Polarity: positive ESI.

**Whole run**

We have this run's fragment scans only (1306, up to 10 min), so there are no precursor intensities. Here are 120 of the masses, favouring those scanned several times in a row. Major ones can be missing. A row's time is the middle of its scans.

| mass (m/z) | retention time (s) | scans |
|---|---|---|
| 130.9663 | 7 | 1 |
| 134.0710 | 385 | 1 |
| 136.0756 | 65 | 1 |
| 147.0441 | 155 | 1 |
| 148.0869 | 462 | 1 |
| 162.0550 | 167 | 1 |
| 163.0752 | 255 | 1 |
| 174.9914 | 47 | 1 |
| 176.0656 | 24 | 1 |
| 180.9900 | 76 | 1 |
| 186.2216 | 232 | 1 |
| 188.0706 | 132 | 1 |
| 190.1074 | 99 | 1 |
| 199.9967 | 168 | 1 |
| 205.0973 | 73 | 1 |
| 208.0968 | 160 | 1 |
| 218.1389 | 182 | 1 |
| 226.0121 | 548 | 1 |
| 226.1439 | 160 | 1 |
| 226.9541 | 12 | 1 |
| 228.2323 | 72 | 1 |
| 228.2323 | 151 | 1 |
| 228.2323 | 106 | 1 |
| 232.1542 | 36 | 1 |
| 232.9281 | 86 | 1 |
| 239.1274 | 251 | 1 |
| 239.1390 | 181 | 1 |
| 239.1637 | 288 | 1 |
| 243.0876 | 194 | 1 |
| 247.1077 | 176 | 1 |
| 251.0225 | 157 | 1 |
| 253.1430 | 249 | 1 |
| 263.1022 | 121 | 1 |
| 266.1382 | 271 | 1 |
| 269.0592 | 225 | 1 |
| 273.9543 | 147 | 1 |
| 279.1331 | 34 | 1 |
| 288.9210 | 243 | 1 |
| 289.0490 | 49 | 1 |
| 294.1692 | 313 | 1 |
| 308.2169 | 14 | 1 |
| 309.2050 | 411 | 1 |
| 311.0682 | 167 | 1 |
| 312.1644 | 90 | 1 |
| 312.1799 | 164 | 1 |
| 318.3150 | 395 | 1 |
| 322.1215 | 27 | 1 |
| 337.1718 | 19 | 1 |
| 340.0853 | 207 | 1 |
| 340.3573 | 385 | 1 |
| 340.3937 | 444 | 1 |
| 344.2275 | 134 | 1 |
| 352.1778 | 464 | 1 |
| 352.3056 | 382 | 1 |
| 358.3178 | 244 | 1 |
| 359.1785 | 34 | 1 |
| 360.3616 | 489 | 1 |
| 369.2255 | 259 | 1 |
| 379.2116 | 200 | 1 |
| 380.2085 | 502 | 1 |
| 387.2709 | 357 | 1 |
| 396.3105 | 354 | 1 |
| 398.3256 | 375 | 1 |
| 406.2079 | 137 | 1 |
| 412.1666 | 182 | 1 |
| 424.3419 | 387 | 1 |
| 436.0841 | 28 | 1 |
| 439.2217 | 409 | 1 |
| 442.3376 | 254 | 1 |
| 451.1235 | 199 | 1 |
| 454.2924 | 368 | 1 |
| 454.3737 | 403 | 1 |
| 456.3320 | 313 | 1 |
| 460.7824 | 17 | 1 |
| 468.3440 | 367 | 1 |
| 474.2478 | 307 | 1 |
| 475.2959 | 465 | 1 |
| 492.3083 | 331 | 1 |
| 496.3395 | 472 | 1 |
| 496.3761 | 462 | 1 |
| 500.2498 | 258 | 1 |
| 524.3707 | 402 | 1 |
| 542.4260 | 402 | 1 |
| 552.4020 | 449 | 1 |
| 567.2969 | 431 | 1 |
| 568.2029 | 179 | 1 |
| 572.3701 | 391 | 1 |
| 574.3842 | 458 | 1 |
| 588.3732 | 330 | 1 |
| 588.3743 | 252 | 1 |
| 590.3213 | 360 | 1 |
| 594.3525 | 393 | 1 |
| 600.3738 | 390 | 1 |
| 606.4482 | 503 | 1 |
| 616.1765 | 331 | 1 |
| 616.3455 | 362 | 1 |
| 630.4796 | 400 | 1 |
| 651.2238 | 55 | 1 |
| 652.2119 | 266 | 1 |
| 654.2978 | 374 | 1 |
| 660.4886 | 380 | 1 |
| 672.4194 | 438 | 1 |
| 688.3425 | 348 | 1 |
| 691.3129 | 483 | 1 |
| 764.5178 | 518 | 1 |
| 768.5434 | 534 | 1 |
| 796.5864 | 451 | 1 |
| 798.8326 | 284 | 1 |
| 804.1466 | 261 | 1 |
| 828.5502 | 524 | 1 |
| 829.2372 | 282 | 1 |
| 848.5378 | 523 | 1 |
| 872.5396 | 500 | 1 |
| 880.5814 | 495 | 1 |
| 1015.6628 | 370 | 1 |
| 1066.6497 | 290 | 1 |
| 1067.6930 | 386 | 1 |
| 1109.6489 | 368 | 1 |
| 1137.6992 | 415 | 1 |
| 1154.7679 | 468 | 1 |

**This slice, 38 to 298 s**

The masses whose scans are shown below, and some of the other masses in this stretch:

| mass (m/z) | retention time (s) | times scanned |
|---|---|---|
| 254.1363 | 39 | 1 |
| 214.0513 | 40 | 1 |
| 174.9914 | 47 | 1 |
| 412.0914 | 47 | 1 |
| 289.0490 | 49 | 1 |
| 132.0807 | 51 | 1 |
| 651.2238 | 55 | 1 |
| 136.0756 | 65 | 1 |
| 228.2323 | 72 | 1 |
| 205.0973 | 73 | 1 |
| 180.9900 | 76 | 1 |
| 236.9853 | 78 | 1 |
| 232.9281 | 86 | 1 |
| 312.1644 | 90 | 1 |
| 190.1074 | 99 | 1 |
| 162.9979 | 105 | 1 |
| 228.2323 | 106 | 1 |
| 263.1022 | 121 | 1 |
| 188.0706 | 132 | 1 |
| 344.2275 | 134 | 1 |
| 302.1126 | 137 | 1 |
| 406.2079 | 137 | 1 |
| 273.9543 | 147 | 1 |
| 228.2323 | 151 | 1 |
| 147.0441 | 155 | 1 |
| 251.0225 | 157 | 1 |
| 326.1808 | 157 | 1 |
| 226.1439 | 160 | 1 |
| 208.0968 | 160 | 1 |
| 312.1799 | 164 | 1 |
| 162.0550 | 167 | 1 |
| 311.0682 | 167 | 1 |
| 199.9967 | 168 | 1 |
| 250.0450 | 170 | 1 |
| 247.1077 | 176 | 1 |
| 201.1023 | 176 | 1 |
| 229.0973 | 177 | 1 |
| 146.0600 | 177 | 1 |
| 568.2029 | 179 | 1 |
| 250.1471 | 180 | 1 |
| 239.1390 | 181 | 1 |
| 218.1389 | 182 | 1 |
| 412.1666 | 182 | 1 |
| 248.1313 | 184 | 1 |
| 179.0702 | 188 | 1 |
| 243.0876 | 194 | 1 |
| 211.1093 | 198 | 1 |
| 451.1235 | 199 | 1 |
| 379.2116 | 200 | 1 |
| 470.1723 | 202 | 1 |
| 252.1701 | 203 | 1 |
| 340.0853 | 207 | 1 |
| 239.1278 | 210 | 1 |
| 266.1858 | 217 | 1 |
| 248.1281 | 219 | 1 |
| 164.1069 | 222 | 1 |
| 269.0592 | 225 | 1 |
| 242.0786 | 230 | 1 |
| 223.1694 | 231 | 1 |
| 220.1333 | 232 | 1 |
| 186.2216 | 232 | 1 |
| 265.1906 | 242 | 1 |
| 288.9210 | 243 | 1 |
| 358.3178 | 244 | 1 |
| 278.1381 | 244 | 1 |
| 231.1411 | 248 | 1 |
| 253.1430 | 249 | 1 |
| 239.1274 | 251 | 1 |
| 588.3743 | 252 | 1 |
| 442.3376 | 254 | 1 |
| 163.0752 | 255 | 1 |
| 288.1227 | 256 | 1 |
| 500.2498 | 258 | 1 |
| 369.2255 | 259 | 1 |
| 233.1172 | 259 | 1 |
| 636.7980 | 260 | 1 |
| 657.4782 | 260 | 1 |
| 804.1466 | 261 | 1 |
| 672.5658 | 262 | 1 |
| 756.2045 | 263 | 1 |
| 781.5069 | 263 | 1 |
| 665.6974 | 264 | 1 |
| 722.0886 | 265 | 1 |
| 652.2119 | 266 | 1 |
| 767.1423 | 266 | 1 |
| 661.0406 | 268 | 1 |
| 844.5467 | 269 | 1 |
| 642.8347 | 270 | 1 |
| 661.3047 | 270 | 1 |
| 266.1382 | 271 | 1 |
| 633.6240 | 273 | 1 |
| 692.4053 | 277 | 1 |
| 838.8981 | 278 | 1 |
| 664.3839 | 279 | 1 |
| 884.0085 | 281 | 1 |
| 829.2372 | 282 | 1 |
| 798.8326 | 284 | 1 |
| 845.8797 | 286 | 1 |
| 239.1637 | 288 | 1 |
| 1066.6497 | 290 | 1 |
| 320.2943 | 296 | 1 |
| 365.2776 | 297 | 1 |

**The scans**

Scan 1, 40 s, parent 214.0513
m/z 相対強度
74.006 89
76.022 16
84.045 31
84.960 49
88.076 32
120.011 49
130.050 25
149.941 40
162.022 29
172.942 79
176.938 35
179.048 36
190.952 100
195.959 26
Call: Best ion formula, uncertain: C7H13NNaO3S+. Another ion of the same compound would help confirm this.

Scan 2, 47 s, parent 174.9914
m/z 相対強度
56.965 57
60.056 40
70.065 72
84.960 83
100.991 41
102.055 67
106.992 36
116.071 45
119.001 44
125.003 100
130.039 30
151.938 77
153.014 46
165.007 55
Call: Mass differences fit C2H2O3 to 100.991.

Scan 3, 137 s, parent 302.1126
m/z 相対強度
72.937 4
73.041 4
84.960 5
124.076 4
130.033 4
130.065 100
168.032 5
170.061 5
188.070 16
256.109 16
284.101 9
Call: Tentative formulas, best first: C15H16N3O4+, score 0.84. If right, neutral C15H15N3O4, [M+H]+. Assuming C15H16N3O4+: assigned ions: 256.109 C14H14N3O2+, 188.070 C11H10NO2+, 170.061 C11H8NO+, 130.065 C9H8N+.

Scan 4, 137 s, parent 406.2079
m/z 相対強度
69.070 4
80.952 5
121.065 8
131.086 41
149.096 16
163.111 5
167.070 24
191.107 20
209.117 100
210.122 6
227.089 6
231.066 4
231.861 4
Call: Ion C18H32NO9+, likely [M+NH4]+ of C18H28O9; structure open. Likely class: Fatty Acyls.
Possible structures for C18H28O9 [M+NH4]+ (probability):
- CC=CC(CC1C(=O)CCC1CC(=O)O)OC1OC(CO)C(O)C(O)C1O 14%
- beta-Glucopyranosyl-11-hydroxyjasmonic acid, CC(C=CCC1C(=O)CCC1CC(=O)O)OC1OC(CO)C(O)C(O)C1O 14%
- O=C(O)CC1CCC(=O)C1CCC=CCOC1OC(CO)C(O)C(O)C1O 9%
- O=C(O)CC1CCC(=O)C1CC=CCCOC1C(CO)OC(O)C(O)C1O 5%
- something else 58%
Fragment ions:
- 209.117 = C12H17O3+
- 191.107 = C12H15O2+
- 167.070 = C9H11O3+
- 163.111 = C11H15O+
- 149.096 = C10H13O+
- 131.086 = C10H11+
- 121.065 = C8H9O+

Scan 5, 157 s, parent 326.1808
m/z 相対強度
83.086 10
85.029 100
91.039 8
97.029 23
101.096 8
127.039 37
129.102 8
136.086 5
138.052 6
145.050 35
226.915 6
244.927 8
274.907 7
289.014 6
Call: Ion C13H28NO8+, likely [M+NH4]+ of C13H24O8; structure open. Likely class: Fatty Acyls.
Fragment ions:
- 145.050 = C6H9O4+
- 127.039 = C6H7O3+
- 101.096 = C6H13O+
- 97.029 = C5H5O2+
- 91.039 = C3H7O3+
- 85.029 = C4H5O2+
- 83.086 = C6H11+

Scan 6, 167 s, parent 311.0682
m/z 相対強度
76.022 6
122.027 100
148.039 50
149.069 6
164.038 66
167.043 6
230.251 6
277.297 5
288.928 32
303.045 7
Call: Ion C13H15N2O5S+, likely [M+H]+ of C13H14N2O5S; structure open. Likely class: Carboxylic acids and derivatives.
Fragment ions:
- 164.038 = C5H10NO3S+
- 148.039 = C8H6NO2+
- 122.027 = C3H8NO2S+
- 76.022 = C2H6NS+

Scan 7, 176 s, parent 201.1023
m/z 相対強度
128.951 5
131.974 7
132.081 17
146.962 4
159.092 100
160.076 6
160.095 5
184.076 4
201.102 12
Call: Composition C12H13N2O+; not identified further. May be an in-source fragment.
Fragment ions:
- 201.102 = precursor
- 184.076 = C12H10NO+ (NH3 lost)
- 160.076 = C10H10NO+ (C2H3N lost)
- 159.092 = C10H11N2+ (C2H2O lost)
- 132.081 = C9H10N+ (C3H3NO lost)

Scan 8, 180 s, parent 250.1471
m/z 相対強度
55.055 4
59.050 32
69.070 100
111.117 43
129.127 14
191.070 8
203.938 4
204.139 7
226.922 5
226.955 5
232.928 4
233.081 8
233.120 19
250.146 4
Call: Composition C11H24NO3S+; not identified further.
Fragment ions:
- 250.146 = precursor
- 233.120 = C11H21O3S+ (NH3 lost)
- 129.127 = C8H17O+
- 111.117 = C8H15+
- 69.070 = C5H9+
- 59.050 = C3H7O+
- 55.055 = C4H7+

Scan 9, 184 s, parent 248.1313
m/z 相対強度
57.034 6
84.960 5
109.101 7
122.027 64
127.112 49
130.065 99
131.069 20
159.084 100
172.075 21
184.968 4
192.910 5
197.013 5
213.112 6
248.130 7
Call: Ion C11H22NO3S+, likely [M+H]+ of C11H21NO3S; structure open. Likely class: Carboxylic acids and derivatives.
Possible structures for C11H21NO3S [M+H]+ (probability):
- CCCCCC(=O)CCSCC(N)C(=O)O (in silico) 10%
- something else 90%
Fragment ions:
- 248.130 = precursor
- 159.084 = C8H15OS+ (C3H7NO2 lost)
- 130.065 = C9H8N+
- 127.112 = C8H15O+
- 122.027 = C3H8NO2S+
- 109.101 = C8H13+
- 57.034 = C3H5O+

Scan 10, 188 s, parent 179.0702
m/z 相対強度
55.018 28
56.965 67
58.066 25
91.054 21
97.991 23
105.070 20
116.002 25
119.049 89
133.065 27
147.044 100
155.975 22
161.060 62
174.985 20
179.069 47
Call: Ion C10H11O3+, likely [M+H]+ of C10H10O3; structure open.
Possible structures for C10H10O3 [M+H]+ (probability):
- Coniferyl aldehyde, COc1cc(C=CC=O)ccc1O 18%
- 3-(3-hydroxy-4-methoxyphenyl)prop-2-enal, COc1ccc(C=CC=O)cc1O 5%
- Methyl 4-hydroxycinnamate, COC(=O)C=Cc1ccc(O)cc1 5%
- something else 72%
Fragment ions:
- 179.069 = precursor
- 161.060 = C10H9O2+ (H2O lost)
- 147.044 = C9H7O2+ (CH4O lost)
- 133.065 = C9H9O+ (CH2O2 lost)
- 119.049 = C8H7O+ (C2H4O2 lost)
- 105.070 = C8H9+ (C2H2O3 lost)
- 91.054 = C7H7+ (C3H4O3 lost)
- 55.018 = C3H3O+

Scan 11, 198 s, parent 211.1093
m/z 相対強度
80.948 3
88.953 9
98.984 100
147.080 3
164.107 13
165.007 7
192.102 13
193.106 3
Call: Ion C8H20O4P+, likely [M+H]+ of C8H19O4P; structure open. Likely class: Organic phosphoric acids and derivatives.
Possible structures for C8H19O4P [M+H]+ (probability):
- Di-n-butyl phosphate, CCCCOP(=O)(O)OCCCC 20%
- something else 80%
Fragment ions:
- 98.984 = H4O4P+

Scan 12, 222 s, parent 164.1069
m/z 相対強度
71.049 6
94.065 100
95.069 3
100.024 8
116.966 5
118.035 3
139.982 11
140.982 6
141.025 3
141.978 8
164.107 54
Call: Ion C10H14NO+, likely [M+H]+ of C10H13NO; structure open.
Possible structures for C10H13NO [M+H]+ (probability):
- N-phenylbutanamide, CCCC(=O)Nc1ccccc1 43%
- 2-methyl-N-phenylpropanamide, CC(C)C(=O)Nc1ccccc1 3%
- something else 54%
Fragment ions:
- 164.107 = precursor
- 94.065 = C6H8N+ (C4H6O lost)
- 71.049 = C4H7O+ (C6H7N lost)

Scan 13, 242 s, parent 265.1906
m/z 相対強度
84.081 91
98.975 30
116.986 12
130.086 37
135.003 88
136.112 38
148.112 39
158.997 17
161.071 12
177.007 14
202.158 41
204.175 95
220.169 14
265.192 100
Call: Mass differences fit CH3NO to 220.169. Low-mass fragments fit 148.112 C10H14N+, 136.112 C9H14N+, 130.086 C6H12NO2+, 84.081 C5H10N+. Often a marker: 84.081 (lysine or pipecolate immonium); isomers are possible.

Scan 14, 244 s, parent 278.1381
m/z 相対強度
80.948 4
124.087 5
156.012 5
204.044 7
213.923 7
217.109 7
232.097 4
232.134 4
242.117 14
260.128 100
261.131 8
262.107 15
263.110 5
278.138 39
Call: Best ion formula, uncertain: C15H20NO4+.
Fragment ions:
- 278.138 = precursor
- 262.107 = C14H16NO4+ (CH4 lost)
- 260.128 = C15H18NO3+ (H2O lost)
- 242.117 = C15H16NO2+ (2 H2O lost)

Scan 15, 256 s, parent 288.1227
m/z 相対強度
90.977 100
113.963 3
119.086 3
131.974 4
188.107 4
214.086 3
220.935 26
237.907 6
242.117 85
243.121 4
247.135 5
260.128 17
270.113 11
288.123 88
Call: Best ion formula, uncertain: C16H18NO4+.

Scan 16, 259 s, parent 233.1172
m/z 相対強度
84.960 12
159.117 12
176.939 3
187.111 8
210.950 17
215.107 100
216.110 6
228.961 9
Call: Ion C14H17O3+, likely [M+H]+ of C14H16O3; structure open.
Fragment ions:
- 215.107 = C14H15O2+ (H2O lost)
- 187.111 = C13H15O+ (CH2O2 lost)
- 159.117 = C12H15+ (C2H2O3 lost)

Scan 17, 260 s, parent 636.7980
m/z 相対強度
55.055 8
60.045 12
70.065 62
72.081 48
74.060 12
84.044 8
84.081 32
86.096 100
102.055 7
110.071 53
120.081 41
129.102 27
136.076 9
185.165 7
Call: Low-mass fragments fit 136.076 C8H10NO+, 129.102 C6H13N2O+, 120.081 C8H10N+, 110.071 C5H8N3+, 102.055 C4H8NO2+, 86.096 C5H12N+, 84.081 C5H10N+, 84.044 C4H6NO+, 74.060 C3H8NO+, 72.081 C4H10N+, 70.065 C4H8N+, 60.045 C2H6NO+, 55.055 C4H7+. Often a marker: 120.081 (phenylalanine immonium), 110.071 (histidine immonium), 86.096 (leucine or isoleucine immonium); isomers are possible.

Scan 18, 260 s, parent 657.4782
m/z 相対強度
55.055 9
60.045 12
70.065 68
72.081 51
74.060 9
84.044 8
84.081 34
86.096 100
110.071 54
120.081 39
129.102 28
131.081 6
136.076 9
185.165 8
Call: Low-mass fragments fit 136.076 C8H10NO+, 131.081 C5H11N2O2+, 129.102 C6H13N2O+, 120.081 C8H10N+, 110.071 C5H8N3+, 86.096 C5H12N+, 84.081 C5H10N+, 84.044 C4H6NO+, 74.060 C3H8NO+, 72.081 C4H10N+, 70.065 C4H8N+, 60.045 C2H6NO+, 55.055 C4H7+. Often a marker: 120.081 (phenylalanine immonium), 110.071 (histidine immonium), 86.096 (leucine or isoleucine immonium); isomers are possible.

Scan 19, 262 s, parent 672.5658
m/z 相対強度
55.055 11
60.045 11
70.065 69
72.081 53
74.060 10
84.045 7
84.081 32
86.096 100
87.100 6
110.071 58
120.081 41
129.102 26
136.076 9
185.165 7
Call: Low-mass fragments fit 136.076 C8H10NO+, 129.102 C6H13N2O+, 120.081 C8H10N+, 110.071 C5H8N3+, 86.096 C5H12N+, 84.081 C5H10N+, 84.045 C4H6NO+, 74.060 C3H8NO+, 72.081 C4H10N+, 70.065 C4H8N+, 60.045 C2H6NO+, 55.055 C4H7+. Often a marker: 120.081 (phenylalanine immonium), 110.071 (histidine immonium), 86.096 (leucine or isoleucine immonium); isomers are possible. Tentative formulas, best first: C41H74N3O4+, score 0.12.

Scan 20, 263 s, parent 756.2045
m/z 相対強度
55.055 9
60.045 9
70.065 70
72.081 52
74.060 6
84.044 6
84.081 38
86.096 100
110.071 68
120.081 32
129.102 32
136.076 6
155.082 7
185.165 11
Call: Low-mass fragments fit 155.082 C7H11N2O2+, 136.076 C8H10NO+, 129.102 C6H13N2O+, 120.081 C8H10N+, 110.071 C5H8N3+, 86.096 C5H12N+, 84.081 C5H10N+, 84.044 C4H6NO+, 74.060 C3H8NO+, 72.081 C4H10N+, 70.065 C4H8N+, 60.045 C2H6NO+, 55.055 C4H7+. Often a marker: 120.081 (phenylalanine immonium), 110.071 (histidine immonium), 86.096 (leucine or isoleucine immonium); isomers are possible. Tentative formulas, best first: C26H38N5O21+, score 0.09.

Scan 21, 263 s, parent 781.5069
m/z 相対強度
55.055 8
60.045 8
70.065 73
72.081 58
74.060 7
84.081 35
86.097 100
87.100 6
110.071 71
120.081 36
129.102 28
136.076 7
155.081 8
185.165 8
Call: Low-mass fragments fit 155.081 C7H11N2O2+, 136.076 C8H10NO+, 129.102 C6H13N2O+, 120.081 C8H10N+, 110.071 C5H8N3+, 86.097 C5H12N+, 84.081 C5H10N+, 74.060 C3H8NO+, 72.081 C4H10N+, 70.065 C4H8N+, 60.045 C2H6NO+, 55.055 C4H7+. Often a marker: 120.081 (phenylalanine immonium), 110.071 (histidine immonium), 86.097 (leucine or isoleucine immonium); isomers are possible.

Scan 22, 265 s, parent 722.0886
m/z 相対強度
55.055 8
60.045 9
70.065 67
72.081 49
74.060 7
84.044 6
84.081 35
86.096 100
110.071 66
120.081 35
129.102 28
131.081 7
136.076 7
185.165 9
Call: Low-mass fragments fit 136.076 C8H10NO+, 131.081 C5H11N2O2+, 129.102 C6H13N2O+, 120.081 C8H10N+, 110.071 C5H8N3+, 86.096 C5H12N+, 84.081 C5H10N+, 84.044 C4H6NO+, 74.060 C3H8NO+, 72.081 C4H10N+, 70.065 C4H8N+, 60.045 C2H6NO+, 55.055 C4H7+. Often a marker: 120.081 (phenylalanine immonium), 110.071 (histidine immonium), 86.096 (leucine or isoleucine immonium); isomers are possible.

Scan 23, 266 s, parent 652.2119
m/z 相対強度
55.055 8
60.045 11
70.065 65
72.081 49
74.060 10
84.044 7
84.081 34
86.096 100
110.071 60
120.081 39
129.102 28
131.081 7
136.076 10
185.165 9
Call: Low-mass fragments fit 136.076 C8H10NO+, 131.081 C5H11N2O2+, 129.102 C6H13N2O+, 120.081 C8H10N+, 110.071 C5H8N3+, 86.096 C5H12N+, 84.081 C5H10N+, 84.044 C4H6NO+, 74.060 C3H8NO+, 72.081 C4H10N+, 70.065 C4H8N+, 60.045 C2H6NO+, 55.055 C4H7+. Often a marker: 120.081 (phenylalanine immonium), 110.071 (histidine immonium), 86.096 (leucine or isoleucine immonium); isomers are possible.

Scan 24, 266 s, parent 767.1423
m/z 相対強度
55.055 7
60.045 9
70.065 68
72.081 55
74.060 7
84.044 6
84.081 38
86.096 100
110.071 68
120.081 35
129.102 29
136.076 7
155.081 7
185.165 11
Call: Low-mass fragments fit 155.081 C7H11N2O2+, 136.076 C8H10NO+, 129.102 C6H13N2O+, 120.081 C8H10N+, 110.071 C5H8N3+, 86.096 C5H12N+, 84.081 C5H10N+, 84.044 C4H6NO+, 74.060 C3H8NO+, 72.081 C4H10N+, 70.065 C4H8N+, 60.045 C2H6NO+, 55.055 C4H7+. Often a marker: 120.081 (phenylalanine immonium), 110.071 (histidine immonium), 86.096 (leucine or isoleucine immonium); isomers are possible.

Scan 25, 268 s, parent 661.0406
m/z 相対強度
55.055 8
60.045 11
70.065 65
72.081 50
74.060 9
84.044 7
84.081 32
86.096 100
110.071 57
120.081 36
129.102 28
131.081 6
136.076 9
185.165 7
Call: Low-mass fragments fit 136.076 C8H10NO+, 131.081 C5H11N2O2+, 129.102 C6H13N2O+, 120.081 C8H10N+, 110.071 C5H8N3+, 86.096 C5H12N+, 84.081 C5H10N+, 84.044 C4H6NO+, 74.060 C3H8NO+, 72.081 C4H10N+, 70.065 C4H8N+, 60.045 C2H6NO+, 55.055 C4H7+. Often a marker: 120.081 (phenylalanine immonium), 110.071 (histidine immonium), 86.096 (leucine or isoleucine immonium); isomers are possible.

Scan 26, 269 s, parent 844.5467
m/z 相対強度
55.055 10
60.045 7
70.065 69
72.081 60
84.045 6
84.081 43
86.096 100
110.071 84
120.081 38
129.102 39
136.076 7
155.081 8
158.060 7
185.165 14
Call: Low-mass fragments fit 155.081 C7H11N2O2+, 136.076 C8H10NO+, 129.102 C6H13N2O+, 120.081 C8H10N+, 110.071 C5H8N3+, 86.096 C5H12N+, 84.081 C5H10N+, 84.045 C4H6NO+, 72.081 C4H10N+, 70.065 C4H8N+, 60.045 C2H6NO+, 55.055 C4H7+. Often a marker: 120.081 (phenylalanine immonium), 110.071 (histidine immonium), 86.096 (leucine or isoleucine immonium); isomers are possible.

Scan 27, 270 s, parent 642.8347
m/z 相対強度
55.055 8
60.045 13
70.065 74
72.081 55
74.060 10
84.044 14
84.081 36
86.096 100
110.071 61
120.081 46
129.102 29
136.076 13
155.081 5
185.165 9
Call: Low-mass fragments fit 136.076 C8H10NO+, 129.102 C6H13N2O+, 120.081 C8H10N+, 110.071 C5H8N3+, 86.096 C5H12N+, 84.081 C5H10N+, 84.044 C4H6NO+, 74.060 C3H8NO+, 72.081 C4H10N+, 70.065 C4H8N+, 60.045 C2H6NO+, 55.055 C4H7+. Often a marker: 120.081 (phenylalanine immonium), 110.071 (histidine immonium), 86.096 (leucine or isoleucine immonium); isomers are possible.

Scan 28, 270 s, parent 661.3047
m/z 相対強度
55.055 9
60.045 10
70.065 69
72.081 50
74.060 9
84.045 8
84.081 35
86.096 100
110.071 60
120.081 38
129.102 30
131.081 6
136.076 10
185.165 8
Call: Low-mass fragments fit 136.076 C8H10NO+, 131.081 C5H11N2O2+, 129.102 C6H13N2O+, 120.081 C8H10N+, 110.071 C5H8N3+, 86.096 C5H12N+, 84.081 C5H10N+, 84.045 C4H6NO+, 74.060 C3H8NO+, 72.081 C4H10N+, 70.065 C4H8N+, 60.045 C2H6NO+, 55.055 C4H7+. Often a marker: 120.081 (phenylalanine immonium), 110.071 (histidine immonium), 86.096 (leucine or isoleucine immonium); isomers are possible.

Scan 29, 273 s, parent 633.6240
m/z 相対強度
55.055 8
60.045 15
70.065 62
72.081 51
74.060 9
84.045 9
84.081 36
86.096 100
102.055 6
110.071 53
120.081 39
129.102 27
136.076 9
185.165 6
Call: Low-mass fragments fit 136.076 C8H10NO+, 129.102 C6H13N2O+, 120.081 C8H10N+, 110.071 C5H8N3+, 102.055 C4H8NO2+, 86.096 C5H12N+, 84.081 C5H10N+, 84.045 C4H6NO+, 74.060 C3H8NO+, 72.081 C4H10N+, 70.065 C4H8N+, 60.045 C2H6NO+, 55.055 C4H7+. Often a marker: 120.081 (phenylalanine immonium), 110.071 (histidine immonium), 86.096 (leucine or isoleucine immonium); isomers are possible.

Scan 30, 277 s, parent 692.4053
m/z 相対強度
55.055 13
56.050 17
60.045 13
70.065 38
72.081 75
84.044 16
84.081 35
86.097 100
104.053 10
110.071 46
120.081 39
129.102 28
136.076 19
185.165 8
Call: Low-mass fragments fit 136.076 C8H10NO+, 129.102 C6H13N2O+, 120.081 C8H10N+, 110.071 C5H8N3+, 86.097 C5H12N+, 84.081 C5H10N+, 84.044 C4H6NO+, 72.081 C4H10N+, 70.065 C4H8N+, 60.045 C2H6NO+, 56.050 C3H6N+, 55.055 C4H7+. Often a marker: 136.076 (tyrosine immonium), 120.081 (phenylalanine immonium), 110.071 (histidine immonium); isomers are possible. Tentative formulas, best first: C43H54N3O5+, score 0.10.

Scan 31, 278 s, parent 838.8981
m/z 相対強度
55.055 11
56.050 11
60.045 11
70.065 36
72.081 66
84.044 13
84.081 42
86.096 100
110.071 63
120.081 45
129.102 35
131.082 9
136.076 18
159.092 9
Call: Low-mass fragments fit 159.092 C10H11N2+, 136.076 C8H10NO+, 131.082 C5H11N2O2+, 129.102 C6H13N2O+, 120.081 C8H10N+, 110.071 C5H8N3+, 86.096 C5H12N+, 84.081 C5H10N+, 84.044 C4H6NO+, 72.081 C4H10N+, 70.065 C4H8N+, 60.045 C2H6NO+, 56.050 C3H6N+, 55.055 C4H7+. Often a marker: 136.076 (tyrosine immonium), 120.081 (phenylalanine immonium), 110.071 (histidine immonium); isomers are possible.

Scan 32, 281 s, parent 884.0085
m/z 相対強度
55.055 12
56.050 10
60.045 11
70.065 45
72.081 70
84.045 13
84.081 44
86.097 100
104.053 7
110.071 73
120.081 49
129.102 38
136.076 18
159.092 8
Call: Low-mass fragments fit 159.092 C10H11N2+, 136.076 C8H10NO+, 129.102 C6H13N2O+, 120.081 C8H10N+, 110.071 C5H8N3+, 86.097 C5H12N+, 84.081 C5H10N+, 84.045 C4H6NO+, 72.081 C4H10N+, 70.065 C4H8N+, 60.045 C2H6NO+, 56.050 C3H6N+, 55.055 C4H7+. Often a marker: 136.076 (tyrosine immonium), 120.081 (phenylalanine immonium), 110.071 (histidine immonium); isomers are possible.

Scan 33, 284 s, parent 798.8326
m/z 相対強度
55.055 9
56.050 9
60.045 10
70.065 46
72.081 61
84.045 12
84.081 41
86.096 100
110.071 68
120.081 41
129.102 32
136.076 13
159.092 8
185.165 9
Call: Low-mass fragments fit 159.092 C10H11N2+, 136.076 C8H10NO+, 129.102 C6H13N2O+, 120.081 C8H10N+, 110.071 C5H8N3+, 86.096 C5H12N+, 84.081 C5H10N+, 84.045 C4H6NO+, 72.081 C4H10N+, 70.065 C4H8N+, 60.045 C2H6NO+, 56.050 C3H6N+, 55.055 C4H7+. Often a marker: 120.081 (phenylalanine immonium), 110.071 (histidine immonium), 84.081 (lysine or pipecolate immonium); isomers are possible.

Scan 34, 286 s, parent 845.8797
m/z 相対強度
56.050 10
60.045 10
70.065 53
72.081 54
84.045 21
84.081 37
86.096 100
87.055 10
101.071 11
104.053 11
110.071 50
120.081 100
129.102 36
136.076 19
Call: Low-mass fragments fit 136.076 C8H10NO+, 129.102 C6H13N2O+, 120.081 C8H10N+, 110.071 C5H8N3+, 101.071 C4H9N2O+, 87.055 C3H7N2O+, 86.096 C5H12N+, 84.081 C5H10N+, 84.045 C4H6NO+, 72.081 C4H10N+, 70.065 C4H8N+, 60.045 C2H6NO+, 56.050 C3H6N+. Often a marker: 136.076 (tyrosine immonium), 120.081 (phenylalanine immonium), 110.071 (histidine immonium); isomers are possible.

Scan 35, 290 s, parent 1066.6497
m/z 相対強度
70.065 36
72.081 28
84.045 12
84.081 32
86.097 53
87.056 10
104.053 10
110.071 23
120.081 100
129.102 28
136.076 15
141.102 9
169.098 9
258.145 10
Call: Low-mass fragments fit 169.098 C8H13N2O2+, 141.102 C7H13N2O+, 136.076 C8H10NO+, 129.102 C6H13N2O+, 120.081 C8H10N+, 110.071 C5H8N3+, 87.056 C3H7N2O+, 86.097 C5H12N+, 84.081 C5H10N+, 84.045 C4H6NO+, 72.081 C4H10N+, 70.065 C4H8N+. Often a marker: 120.081 (phenylalanine immonium), 110.071 (histidine immonium), 86.097 (leucine or isoleucine immonium); isomers are possible.

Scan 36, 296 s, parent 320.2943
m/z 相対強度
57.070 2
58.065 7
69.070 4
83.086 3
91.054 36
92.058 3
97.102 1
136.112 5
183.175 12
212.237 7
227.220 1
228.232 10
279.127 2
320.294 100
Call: Composition C21H38NO+; not identified further. Likely class: Benzene and substituted derivatives.
Fragment ions:
- 320.294 = precursor
- 228.232 = C14H30NO+ (C7H8 lost)
- 212.237 = C14H30N+
- 183.175 = C12H23O+
- 136.112 = C9H14N+
- 91.054 = C7H7+
- 83.086 = C6H11+
- 69.070 = C5H9+
- 58.065 = C3H8N+
- 57.070 = C4H9+

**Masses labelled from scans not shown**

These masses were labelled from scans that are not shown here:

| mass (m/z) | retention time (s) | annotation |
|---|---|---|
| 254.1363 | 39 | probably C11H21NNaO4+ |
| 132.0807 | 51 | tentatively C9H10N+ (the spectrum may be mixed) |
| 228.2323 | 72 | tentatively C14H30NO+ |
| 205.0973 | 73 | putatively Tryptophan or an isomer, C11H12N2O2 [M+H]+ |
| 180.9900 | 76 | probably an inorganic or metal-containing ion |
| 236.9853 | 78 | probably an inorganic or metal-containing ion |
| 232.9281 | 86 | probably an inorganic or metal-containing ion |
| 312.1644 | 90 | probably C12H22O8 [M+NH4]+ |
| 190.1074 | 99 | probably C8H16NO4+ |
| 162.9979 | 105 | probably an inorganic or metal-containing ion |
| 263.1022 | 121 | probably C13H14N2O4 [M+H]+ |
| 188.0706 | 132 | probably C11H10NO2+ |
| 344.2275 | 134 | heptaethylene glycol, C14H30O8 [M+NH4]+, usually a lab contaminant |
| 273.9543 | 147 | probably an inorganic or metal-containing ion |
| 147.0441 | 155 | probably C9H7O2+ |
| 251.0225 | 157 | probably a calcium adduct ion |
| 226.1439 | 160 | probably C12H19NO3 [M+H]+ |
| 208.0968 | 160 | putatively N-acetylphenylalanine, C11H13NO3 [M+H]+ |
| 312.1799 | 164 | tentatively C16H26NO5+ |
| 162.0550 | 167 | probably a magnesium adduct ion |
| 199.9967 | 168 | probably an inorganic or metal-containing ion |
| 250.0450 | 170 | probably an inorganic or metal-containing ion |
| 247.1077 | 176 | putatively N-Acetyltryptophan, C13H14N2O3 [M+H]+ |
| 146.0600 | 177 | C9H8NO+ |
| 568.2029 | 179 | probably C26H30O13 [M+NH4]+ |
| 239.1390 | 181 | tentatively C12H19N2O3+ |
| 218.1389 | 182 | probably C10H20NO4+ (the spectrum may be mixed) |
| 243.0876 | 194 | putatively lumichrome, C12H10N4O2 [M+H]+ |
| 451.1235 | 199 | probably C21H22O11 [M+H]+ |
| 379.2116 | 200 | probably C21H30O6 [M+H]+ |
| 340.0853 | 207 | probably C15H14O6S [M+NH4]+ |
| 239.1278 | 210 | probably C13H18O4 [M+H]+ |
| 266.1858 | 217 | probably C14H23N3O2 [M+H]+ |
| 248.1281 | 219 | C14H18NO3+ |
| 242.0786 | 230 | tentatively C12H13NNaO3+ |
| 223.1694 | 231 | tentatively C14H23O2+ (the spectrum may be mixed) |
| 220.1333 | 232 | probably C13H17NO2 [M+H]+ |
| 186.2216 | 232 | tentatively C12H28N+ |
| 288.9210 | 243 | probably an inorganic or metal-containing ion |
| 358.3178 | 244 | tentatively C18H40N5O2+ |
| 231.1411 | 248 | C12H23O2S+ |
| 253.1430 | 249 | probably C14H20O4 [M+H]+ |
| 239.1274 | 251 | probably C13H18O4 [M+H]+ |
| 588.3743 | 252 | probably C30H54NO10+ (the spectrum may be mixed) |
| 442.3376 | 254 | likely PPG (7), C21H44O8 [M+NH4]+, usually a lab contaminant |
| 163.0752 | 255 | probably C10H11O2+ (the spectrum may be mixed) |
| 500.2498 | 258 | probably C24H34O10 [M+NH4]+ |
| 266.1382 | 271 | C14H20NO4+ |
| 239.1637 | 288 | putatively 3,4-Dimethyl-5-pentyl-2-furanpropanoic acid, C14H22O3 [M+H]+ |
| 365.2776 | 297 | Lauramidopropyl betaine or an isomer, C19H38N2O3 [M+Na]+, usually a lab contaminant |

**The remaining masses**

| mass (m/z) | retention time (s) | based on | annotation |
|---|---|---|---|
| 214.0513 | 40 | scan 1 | tentatively C7H13NNaO3S+ |
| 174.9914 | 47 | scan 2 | no label |
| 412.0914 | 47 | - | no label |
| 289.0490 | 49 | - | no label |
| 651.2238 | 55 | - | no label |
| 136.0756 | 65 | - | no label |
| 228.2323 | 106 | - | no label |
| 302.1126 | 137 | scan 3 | no label |
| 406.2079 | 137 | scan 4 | probably C18H28O9 [M+NH4]+ |
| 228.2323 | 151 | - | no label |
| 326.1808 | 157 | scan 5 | probably C13H24O8 [M+NH4]+ |
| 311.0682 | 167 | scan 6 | probably C13H14N2O5S [M+H]+ |
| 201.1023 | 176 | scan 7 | C12H13N2O+ |
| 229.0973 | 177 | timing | probably [M+H-H2O]+ of the molecule that gives 247.1077 (putatively N-Acetyltryptophan) |
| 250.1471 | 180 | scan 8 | C11H24NO3S+ |
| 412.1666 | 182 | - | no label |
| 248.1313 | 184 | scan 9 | probably C11H21NO3S [M+H]+ |
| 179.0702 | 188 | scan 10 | probably C10H10O3 [M+H]+ |
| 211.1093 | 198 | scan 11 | probably C8H19O4P [M+H]+ |
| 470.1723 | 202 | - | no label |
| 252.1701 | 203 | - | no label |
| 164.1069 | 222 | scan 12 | probably C10H13NO [M+H]+ |
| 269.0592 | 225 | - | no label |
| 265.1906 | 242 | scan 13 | no label |
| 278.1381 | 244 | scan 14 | tentatively C15H20NO4+ |
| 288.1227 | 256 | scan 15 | tentatively C16H18NO4+ |
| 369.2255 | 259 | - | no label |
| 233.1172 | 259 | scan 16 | probably C14H16O3 [M+H]+ |
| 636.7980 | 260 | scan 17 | no label |
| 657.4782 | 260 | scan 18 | no label |
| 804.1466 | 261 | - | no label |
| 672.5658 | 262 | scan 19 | no label |
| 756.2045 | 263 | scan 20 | no label |
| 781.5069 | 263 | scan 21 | no label |
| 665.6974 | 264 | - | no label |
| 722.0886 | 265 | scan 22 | no label |
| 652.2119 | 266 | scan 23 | no label |
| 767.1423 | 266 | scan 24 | no label |
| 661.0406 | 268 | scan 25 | no label |
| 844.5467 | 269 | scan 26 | no label |
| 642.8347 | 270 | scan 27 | no label |
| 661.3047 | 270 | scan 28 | no label |
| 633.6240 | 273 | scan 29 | no label |
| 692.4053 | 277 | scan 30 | no label |
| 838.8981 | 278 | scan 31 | no label |
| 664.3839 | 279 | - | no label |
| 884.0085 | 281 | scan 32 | no label |
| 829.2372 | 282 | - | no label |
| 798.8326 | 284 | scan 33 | no label |
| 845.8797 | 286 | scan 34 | no label |
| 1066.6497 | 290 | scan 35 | no label |
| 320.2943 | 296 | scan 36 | C21H38NO+ |

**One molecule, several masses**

- At 176 s, 2 masses probably come from one molecule, putatively N-Acetyltryptophan (C13H14N2O3): 247.1077 [M+H]+ and 229.0973 [M+H-H2O]+.